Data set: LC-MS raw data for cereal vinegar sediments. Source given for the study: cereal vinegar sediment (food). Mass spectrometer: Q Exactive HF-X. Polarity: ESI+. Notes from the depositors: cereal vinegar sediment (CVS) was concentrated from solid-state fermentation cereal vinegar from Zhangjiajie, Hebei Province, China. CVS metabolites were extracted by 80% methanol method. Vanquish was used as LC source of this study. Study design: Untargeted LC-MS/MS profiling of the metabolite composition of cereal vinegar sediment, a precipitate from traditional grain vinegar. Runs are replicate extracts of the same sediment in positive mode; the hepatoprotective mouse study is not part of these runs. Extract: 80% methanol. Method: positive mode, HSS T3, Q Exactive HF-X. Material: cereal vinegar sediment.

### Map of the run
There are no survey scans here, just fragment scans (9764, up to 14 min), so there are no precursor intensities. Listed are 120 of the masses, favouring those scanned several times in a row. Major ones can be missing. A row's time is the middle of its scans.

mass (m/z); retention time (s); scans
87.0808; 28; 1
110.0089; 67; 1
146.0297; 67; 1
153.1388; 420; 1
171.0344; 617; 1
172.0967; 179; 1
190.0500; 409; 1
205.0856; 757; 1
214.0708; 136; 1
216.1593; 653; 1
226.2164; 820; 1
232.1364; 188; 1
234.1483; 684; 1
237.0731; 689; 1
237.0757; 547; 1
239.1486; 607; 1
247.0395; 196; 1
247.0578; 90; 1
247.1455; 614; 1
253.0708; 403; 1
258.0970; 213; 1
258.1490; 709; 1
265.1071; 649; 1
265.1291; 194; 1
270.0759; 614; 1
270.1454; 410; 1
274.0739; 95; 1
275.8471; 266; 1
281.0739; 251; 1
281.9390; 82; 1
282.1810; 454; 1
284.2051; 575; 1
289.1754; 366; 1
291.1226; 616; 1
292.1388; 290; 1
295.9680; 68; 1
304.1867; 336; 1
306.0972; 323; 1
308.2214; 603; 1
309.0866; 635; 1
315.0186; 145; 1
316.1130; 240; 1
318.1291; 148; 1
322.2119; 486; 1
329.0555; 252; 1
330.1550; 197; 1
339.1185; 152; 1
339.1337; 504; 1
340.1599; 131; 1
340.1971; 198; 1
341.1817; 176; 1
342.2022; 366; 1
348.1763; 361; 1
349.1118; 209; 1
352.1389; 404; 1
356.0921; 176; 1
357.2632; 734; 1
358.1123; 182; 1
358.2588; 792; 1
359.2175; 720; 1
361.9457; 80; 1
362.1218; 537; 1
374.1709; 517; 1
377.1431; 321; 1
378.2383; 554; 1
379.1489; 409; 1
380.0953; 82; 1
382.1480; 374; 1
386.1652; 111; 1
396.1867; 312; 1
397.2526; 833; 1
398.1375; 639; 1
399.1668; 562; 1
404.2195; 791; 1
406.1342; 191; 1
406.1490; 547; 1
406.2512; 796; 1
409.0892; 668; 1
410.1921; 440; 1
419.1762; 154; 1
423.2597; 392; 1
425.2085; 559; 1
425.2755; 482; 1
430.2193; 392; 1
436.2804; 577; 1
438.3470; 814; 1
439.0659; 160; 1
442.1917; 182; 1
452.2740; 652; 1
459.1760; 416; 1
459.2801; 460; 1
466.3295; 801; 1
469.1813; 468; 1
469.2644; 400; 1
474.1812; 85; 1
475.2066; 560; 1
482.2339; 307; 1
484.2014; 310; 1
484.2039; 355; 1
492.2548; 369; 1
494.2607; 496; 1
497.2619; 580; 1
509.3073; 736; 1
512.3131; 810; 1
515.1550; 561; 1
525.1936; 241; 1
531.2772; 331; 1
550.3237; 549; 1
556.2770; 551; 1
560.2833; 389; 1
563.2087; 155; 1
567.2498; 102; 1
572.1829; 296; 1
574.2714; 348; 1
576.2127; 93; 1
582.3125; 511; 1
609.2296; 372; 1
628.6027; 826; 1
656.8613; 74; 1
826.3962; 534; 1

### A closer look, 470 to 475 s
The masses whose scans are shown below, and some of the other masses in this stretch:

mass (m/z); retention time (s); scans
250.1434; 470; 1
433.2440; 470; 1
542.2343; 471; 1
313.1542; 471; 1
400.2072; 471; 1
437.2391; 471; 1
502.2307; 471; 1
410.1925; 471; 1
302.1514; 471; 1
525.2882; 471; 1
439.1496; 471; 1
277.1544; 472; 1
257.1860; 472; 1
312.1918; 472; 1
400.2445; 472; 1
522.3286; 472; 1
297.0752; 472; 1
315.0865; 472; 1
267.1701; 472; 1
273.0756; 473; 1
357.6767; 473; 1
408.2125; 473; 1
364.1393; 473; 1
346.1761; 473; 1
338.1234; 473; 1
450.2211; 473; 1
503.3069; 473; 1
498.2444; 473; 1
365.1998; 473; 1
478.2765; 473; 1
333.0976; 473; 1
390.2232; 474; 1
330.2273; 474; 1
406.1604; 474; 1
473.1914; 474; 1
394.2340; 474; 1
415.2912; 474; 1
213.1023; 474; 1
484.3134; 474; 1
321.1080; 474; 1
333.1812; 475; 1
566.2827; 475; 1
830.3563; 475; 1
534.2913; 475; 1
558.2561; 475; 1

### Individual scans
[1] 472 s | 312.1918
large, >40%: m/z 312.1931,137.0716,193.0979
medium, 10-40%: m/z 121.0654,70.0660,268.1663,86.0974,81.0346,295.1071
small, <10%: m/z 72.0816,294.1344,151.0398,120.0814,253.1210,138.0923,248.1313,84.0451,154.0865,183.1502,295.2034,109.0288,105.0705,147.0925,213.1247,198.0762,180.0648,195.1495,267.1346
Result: Likely formula C15H25N3O4 ([M+H]+, ion C15H26N3O4+).
Peak formulas, by exact mass:
312.1931: precursor
268.1663: C13H22N3O3+
267.1346: C13H19N2O4+
213.1247: C10H17N2O3+
198.0762: C9H12NO4+
195.1495: C11H19N2O+
193.0979: C10H13N2O2+
183.1502: C10H19N2O+
154.0865: C8H12NO2+
151.0398: C8H7O3+
147.0925: C9H11N2+
138.0923: C8H12NO+
137.0716: C7H9N2O+
121.0654: C8H9O+
120.0814: C8H10N+
109.0288: C6H5O2+
105.0705: C8H9+
86.0974: C5H12N+
84.0451: C4H6NO+
81.0346: C5H5O+
72.0816: C4H10N+
70.0660: C4H8N+

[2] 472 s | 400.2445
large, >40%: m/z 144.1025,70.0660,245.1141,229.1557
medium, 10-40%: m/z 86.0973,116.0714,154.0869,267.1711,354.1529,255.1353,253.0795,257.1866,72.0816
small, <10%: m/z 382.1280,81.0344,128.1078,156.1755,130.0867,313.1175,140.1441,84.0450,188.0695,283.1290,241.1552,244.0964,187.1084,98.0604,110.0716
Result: Likely formula C19H33N3O6 ([M+H]+, ion C19H34N3O6+).
Peak formulas, by exact mass:
267.1711: C14H23N2O3+
257.1866: C13H25N2O3+
255.1353: C12H19N2O4+
245.1141: C10H17N2O5+
241.1552: C12H21N2O3+
229.1557: C11H21N2O3+
187.1084: C8H15N2O3+
156.1755: C10H22N+
154.0869: C8H12NO2+
144.1025: C7H14NO2+
140.1441: C9H18N+
130.0867: C6H12NO2+
128.1078: C7H14NO+
116.0714: C5H10NO2+
110.0716: C5H8N3+
98.0604: C5H8NO+
86.0973: C5H12N+
84.0450: C4H6NO+
81.0344: C5H5O+
72.0816: C4H10N+
70.0660: C4H8N+

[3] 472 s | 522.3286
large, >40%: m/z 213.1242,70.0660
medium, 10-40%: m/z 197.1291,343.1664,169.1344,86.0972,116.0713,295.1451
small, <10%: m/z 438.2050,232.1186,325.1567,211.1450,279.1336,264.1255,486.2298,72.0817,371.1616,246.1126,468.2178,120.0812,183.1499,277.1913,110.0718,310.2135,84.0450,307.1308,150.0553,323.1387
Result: Likely formula C26H43N5O6 ([M+H]+, ion C26H44N5O6+). Likely class: Polypeptides.
Peak formulas, by exact mass:
264.1255: C15H14N5+
232.1186: C10H18NO5+
213.1242: C10H17N2O3+
211.1450: C11H19N2O2+
197.1291: C10H17N2O2+
183.1499: C10H19N2O+
169.1344: C9H17N2O+
120.0812: C8H10N+
116.0713: C5H10NO2+
86.0972: C5H12N+
72.0817: C4H10N+
70.0660: C4H8N+

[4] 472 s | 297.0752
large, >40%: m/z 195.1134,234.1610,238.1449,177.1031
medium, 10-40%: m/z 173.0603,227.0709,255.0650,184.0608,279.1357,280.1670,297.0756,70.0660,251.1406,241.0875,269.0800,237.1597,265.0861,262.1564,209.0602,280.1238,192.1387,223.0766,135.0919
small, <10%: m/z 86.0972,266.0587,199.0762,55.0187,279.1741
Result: Losses from the precursor: C2H2O to 255.0650, C2H2O3 to 223.0766. Small ions: 135.0919 C8H11N2+, 86.0972 C5H12N+, 70.0660 C4H8N+, 55.0187 C3H3O+. Commonly read as 70.0660 (proline immonium), though other structures fit.

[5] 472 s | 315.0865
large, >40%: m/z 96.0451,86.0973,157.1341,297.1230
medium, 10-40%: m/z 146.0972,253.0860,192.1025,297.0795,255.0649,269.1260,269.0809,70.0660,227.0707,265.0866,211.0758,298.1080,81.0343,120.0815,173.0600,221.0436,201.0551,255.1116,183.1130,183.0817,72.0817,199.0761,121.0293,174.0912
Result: Reads as metal adduct ion.

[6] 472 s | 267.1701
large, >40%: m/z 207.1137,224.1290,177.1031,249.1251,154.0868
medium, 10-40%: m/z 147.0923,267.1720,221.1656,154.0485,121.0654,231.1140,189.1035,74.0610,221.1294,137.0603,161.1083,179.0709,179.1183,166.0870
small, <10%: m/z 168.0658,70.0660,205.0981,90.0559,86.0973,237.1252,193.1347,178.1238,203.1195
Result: The ion is C14H23N2O3+.
Peak formulas, by exact mass:
267.1720: precursor
237.1252: C12H17N2O3+
224.1290: C12H18NO3+
221.1656: C13H21N2O+
221.1294: C12H17N2O2+
207.1137: C11H15N2O2+
205.0981: C11H13N2O2+
203.1195: C12H15N2O+
193.1347: C11H17N2O+
189.1035: C11H13N2O+
179.1183: C10H15N2O+
179.0709: C10H11O3+
178.1238: C11H16NO+
177.1031: C10H13N2O+
168.0658: C8H10NO3+
166.0870: C9H12NO2+
161.1083: C10H13N2+
154.0868: C8H12NO2+
147.0923: C9H11N2+
137.0603: C8H9O2+
121.0654: C8H9O+
90.0559: C3H8NO2+
86.0973: C5H12N+
74.0610: C3H8NO+
70.0660: C4H8N+

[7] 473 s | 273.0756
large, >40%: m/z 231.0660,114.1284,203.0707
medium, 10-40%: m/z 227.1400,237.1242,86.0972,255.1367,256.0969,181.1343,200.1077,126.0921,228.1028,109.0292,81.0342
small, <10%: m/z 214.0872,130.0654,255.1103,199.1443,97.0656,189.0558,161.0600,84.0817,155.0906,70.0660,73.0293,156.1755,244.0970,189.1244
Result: Losses from the precursor: C2H2O to 231.0660. Small ions: 130.0654 C9H8N+, 126.0921 C7H12NO+, 109.0292 C6H5O2+, 97.0656 C6H9O+, 86.0972 C5H12N+, 84.0817 C5H10N+, 81.0342 C5H5O+, 73.0293 C3H5O2+, 70.0660 C4H8N+. Commonly read as 86.0972 (leucine or isoleucine immonium), though other structures fit.

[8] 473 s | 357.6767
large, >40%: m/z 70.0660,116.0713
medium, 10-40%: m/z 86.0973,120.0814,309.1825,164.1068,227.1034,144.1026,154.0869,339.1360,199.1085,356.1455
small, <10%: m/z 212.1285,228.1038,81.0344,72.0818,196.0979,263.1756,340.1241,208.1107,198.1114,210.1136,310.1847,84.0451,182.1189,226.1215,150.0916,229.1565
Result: Small ions: 154.0869 C8H12NO2+, 150.0916 C9H12NO+, 144.1026 C7H14NO2+, 120.0814 C8H10N+, 116.0713 C5H10NO2+, 86.0973 C5H12N+, 84.0451 C4H6NO+, 81.0344 C5H5O+, 70.0660 C4H8N+. Commonly read as 120.0814 (phenylalanine immonium), 86.0973 (leucine or isoleucine immonium), 70.0660 (proline immonium), though other structures fit.

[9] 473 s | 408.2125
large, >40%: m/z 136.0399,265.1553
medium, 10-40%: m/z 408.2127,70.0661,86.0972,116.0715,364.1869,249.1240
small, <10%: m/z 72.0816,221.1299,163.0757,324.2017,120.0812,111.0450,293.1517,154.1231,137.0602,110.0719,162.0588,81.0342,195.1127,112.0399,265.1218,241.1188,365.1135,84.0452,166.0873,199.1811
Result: Likely formula C20H29N3O6 ([M+H]+, ion C20H30N3O6+).
Peak formulas, by exact mass:
408.2127: precursor
293.1517: C15H21N2O4+
265.1553: C14H21N2O3+
249.1240: C13H17N2O3+
221.1299: C12H17N2O2+
163.0757: C10H11O2+
154.1231: C9H16NO+
137.0602: C8H9O2+
136.0399: C7H6NO2+
120.0812: C8H10N+
116.0715: C5H10NO2+
111.0450: C6H7O2+
110.0719: C5H8N3+
86.0972: C5H12N+
81.0342: C5H5O+
72.0816: C4H10N+
70.0661: C4H8N+

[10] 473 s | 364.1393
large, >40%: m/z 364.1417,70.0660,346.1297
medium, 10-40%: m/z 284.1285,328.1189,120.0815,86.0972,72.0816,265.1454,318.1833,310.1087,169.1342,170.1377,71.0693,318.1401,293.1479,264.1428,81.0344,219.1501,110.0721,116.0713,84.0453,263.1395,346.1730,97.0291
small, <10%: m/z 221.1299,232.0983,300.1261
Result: Ion formula probably C18H22NO7+.
Peak formulas, by exact mass:
364.1417: precursor
346.1297: C18H20NO6+
328.1189: C18H18NO5+
310.1087: C18H16NO4+
284.1285: C17H18NO3+
265.1454: C15H21O4+
232.0983: C13H14NO3+
120.0815: C8H10N+
116.0713: C5H10NO2+
97.0291: C5H5O2+
86.0972: C5H12N+
84.0453: C4H6NO+
81.0344: C5H5O+
72.0816: C4H10N+
70.0660: C4H8N+

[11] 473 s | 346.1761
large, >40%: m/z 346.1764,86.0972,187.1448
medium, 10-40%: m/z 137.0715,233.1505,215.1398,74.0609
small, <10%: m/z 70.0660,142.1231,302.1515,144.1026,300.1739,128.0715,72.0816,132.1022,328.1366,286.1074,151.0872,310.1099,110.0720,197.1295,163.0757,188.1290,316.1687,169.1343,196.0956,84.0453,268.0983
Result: Ion formula probably C18H24N3O4+.
Peak formulas, by exact mass:
346.1764: precursor
302.1515: C16H20N3O3+
268.0983: C16H14NO3+
215.1398: C10H19N2O3+
197.1295: C10H17N2O2+
188.1290: C9H18NO3+
187.1448: C9H19N2O2+
169.1343: C9H17N2O+
163.0757: C10H11O2+
151.0872: C8H11N2O+
144.1026: C7H14NO2+
142.1231: C8H16NO+
137.0715: C7H9N2O+
132.1022: C6H14NO2+
128.0715: C6H10NO2+
110.0720: C5H8N3+
86.0972: C5H12N+
84.0453: C4H6NO+
74.0609: C3H8NO+
72.0816: C4H10N+
70.0660: C4H8N+

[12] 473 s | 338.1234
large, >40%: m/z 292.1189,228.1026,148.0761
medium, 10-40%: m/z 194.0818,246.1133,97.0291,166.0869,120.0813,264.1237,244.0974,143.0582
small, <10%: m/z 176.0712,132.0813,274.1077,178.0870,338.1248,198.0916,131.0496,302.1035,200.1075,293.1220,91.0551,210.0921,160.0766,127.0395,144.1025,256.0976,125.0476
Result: The ion is C16H20NO7+. Likely class: Carboxylic acids and derivatives.
Peak formulas, by exact mass:
338.1248: precursor
302.1035: C16H16NO5+
292.1189: C15H18NO5+
274.1077: C15H16NO4+
264.1237: C14H18NO4+
246.1133: C14H16NO3+
244.0974: C14H14NO3+
228.1026: C14H14NO2+
200.1075: C13H14NO+
198.0916: C13H12NO+
194.0818: C10H12NO3+
178.0870: C10H12NO2+
176.0712: C10H10NO2+
166.0869: C9H12NO2+
148.0761: C9H10NO+
132.0813: C9H10N+
131.0496: C9H7O+
120.0813: C8H10N+
97.0291: C5H5O2+
91.0551: C7H7+

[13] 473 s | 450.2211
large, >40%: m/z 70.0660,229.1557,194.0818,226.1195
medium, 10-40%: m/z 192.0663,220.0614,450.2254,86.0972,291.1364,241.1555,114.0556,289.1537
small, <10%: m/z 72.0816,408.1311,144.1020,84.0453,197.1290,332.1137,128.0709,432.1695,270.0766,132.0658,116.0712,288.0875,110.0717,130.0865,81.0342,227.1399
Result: The ion is C20H33N3NaO7+. This ion alone may not settle the call.
Peak formulas, by exact mass:
450.2254: precursor
289.1537: C14H22N2NaO3+
241.1555: C12H21N2O3+
229.1557: C11H21N2O3+
227.1399: C11H19N2O3+
226.1195: C10H16N3O3+
220.0614: C11H10NO4+
197.1290: C10H17N2O2+
194.0818: C10H12NO3+
192.0663: C10H10NO3+
144.1020: C7H14NO2+
132.0658: C5H10NO3+
130.0865: C6H12NO2+
128.0709: C6H10NO2+
116.0712: C5H10NO2+
114.0556: C5H8NO2+
110.0717: C5H8N3+
86.0972: C5H12N+
84.0453: C4H6NO+
81.0342: C5H5O+
72.0816: C4H10N+
70.0660: C4H8N+

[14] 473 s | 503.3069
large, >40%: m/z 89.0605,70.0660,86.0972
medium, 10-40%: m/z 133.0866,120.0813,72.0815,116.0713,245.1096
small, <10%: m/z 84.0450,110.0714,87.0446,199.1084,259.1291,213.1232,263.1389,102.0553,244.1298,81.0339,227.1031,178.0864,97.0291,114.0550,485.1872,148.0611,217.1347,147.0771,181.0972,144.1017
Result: Candidate ion formulas, none certain: C23H43N4O8+ 0.24. Small ions: 133.0866 C6H13O3+, 120.0813 C8H10N+, 116.0713 C5H10NO2+, 114.0550 C5H8NO2+, 110.0714 C5H8N3+, 102.0553 C4H8NO2+, 97.0291 C5H5O2+, 89.0605 C4H9O2+, 87.0446 C4H7O2+, 86.0972 C5H12N+, 84.0450 C4H6NO+, 81.0339 C5H5O+, 72.0815 C4H10N+, 70.0660 C4H8N+. Commonly read as 133.0866 (polyethylene glycol unit), 120.0813 (phenylalanine immonium), 89.0605 (polyethylene glycol unit), though other structures fit.

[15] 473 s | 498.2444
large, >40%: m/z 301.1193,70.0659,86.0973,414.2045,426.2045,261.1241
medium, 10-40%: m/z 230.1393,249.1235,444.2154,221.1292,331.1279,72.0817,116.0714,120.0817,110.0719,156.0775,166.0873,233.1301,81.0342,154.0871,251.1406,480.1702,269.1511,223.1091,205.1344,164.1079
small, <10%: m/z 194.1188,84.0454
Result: Losses from the precursor: 3 H2O to 444.2154. Small ions: 166.0873 C9H12NO2+, 164.1079 C10H14NO+, 156.0775 C6H10N3O2+, 154.0871 C8H12NO2+, 120.0817 C8H10N+, 116.0714 C5H10NO2+, 110.0719 C5H8N3+, 86.0973 C5H12N+, 81.0342 C5H5O+, 70.0659 C4H8N+. Commonly read as 120.0817 (phenylalanine immonium), 110.0719 (histidine immonium), 86.0973 (leucine or isoleucine immonium), though other structures fit.

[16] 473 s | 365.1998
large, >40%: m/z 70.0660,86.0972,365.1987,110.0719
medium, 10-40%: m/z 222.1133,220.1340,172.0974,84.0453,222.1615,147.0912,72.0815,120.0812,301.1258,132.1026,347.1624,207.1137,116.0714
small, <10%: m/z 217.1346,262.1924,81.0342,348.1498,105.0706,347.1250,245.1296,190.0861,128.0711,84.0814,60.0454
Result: Small ions: 132.1026 C6H14NO2+, 128.0711 C6H10NO2+, 120.0812 C8H10N+, 116.0714 C5H10NO2+, 110.0719 C5H8N3+, 105.0706 C8H9+, 86.0972 C5H12N+, 84.0814 C5H10N+, 84.0453 C4H6NO+, 81.0342 C5H5O+, 72.0815 C4H10N+, 70.0660 C4H8N+. Commonly read as 110.0719 (histidine immonium), 86.0972 (leucine or isoleucine immonium), 84.0453 (glutamate or glutamine fragment), though other structures fit.

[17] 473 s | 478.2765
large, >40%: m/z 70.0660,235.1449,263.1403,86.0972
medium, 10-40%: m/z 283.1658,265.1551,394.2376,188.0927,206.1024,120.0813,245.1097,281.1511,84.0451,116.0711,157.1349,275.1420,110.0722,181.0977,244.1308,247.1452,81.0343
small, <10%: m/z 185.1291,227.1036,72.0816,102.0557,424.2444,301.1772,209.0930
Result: Small ions: 120.0813 C8H10N+, 116.0711 C5H10NO2+, 110.0722 C5H8N3+, 102.0557 C4H8NO2+, 86.0972 C5H12N+, 84.0451 C4H6NO+, 81.0343 C5H5O+, 72.0816 C4H10N+, 70.0660 C4H8N+. Commonly read as 120.0813 (phenylalanine immonium), 86.0972 (leucine or isoleucine immonium), 70.0660 (proline immonium), though other structures fit.

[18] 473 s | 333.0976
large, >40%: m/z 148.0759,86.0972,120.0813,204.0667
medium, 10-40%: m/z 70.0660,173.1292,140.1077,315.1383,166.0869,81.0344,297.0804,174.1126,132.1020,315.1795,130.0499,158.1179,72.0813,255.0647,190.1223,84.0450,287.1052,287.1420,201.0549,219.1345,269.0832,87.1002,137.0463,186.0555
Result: Losses from the precursor: CH2O2 + H2O to 269.0832. Small ions: 173.1292 C8H17N2O2+, 158.1179 C8H16NO2+, 148.0759 C9H10NO+, 140.1077 C8H14NO+, 137.0463 C5H5N4O+, 130.0499 C5H8NO3+, 120.0813 C8H10N+, 86.0972 C5H12N+, 84.0450 C4H6NO+, 81.0344 C5H5O+, 72.0813 C4H10N+, 70.0660 C4H8N+. Commonly read as 120.0813 (phenylalanine immonium), 86.0972 (leucine or isoleucine immonium), 70.0660 (proline immonium), though other structures fit.

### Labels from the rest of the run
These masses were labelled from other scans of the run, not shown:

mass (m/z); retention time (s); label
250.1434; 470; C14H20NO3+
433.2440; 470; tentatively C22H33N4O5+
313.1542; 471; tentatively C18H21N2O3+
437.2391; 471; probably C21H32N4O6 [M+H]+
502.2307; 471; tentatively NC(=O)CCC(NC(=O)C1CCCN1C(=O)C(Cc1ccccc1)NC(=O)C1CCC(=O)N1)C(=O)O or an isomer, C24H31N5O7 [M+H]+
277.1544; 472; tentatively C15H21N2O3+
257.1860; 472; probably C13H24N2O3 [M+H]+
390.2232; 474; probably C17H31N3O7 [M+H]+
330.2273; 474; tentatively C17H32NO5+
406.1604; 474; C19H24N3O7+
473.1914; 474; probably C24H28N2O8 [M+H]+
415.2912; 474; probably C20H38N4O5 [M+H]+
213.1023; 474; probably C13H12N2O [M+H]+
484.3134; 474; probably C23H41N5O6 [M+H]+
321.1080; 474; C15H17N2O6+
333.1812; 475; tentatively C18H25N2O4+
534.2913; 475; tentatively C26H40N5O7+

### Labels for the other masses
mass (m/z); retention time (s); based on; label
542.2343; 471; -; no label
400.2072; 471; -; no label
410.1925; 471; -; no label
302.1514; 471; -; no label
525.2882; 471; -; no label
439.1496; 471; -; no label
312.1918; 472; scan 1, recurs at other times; probably C15H25N3O4 [M+H]+ (perhaps background, or a peak's tail)
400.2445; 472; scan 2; probably C19H33N3O6 [M+H]+
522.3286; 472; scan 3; probably C26H43N5O6 [M+H]+
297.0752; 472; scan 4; no label
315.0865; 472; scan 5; probably a metal adduct ion
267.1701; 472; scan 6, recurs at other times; C14H23N2O3+ (perhaps background, or a peak's tail)
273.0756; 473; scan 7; no label
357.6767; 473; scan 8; no label
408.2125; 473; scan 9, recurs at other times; probably C20H29N3O6 [M+H]+ (perhaps background, or a peak's tail)
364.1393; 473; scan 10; tentatively C18H22NO7+
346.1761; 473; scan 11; tentatively C18H24N3O4+
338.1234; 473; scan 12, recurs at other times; C16H20NO7+ (perhaps background, or a peak's tail)
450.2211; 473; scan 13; probably C20H33N3NaO7+
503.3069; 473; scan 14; no label
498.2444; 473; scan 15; no label
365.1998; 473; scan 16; no label
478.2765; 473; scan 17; no label
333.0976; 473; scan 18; no label
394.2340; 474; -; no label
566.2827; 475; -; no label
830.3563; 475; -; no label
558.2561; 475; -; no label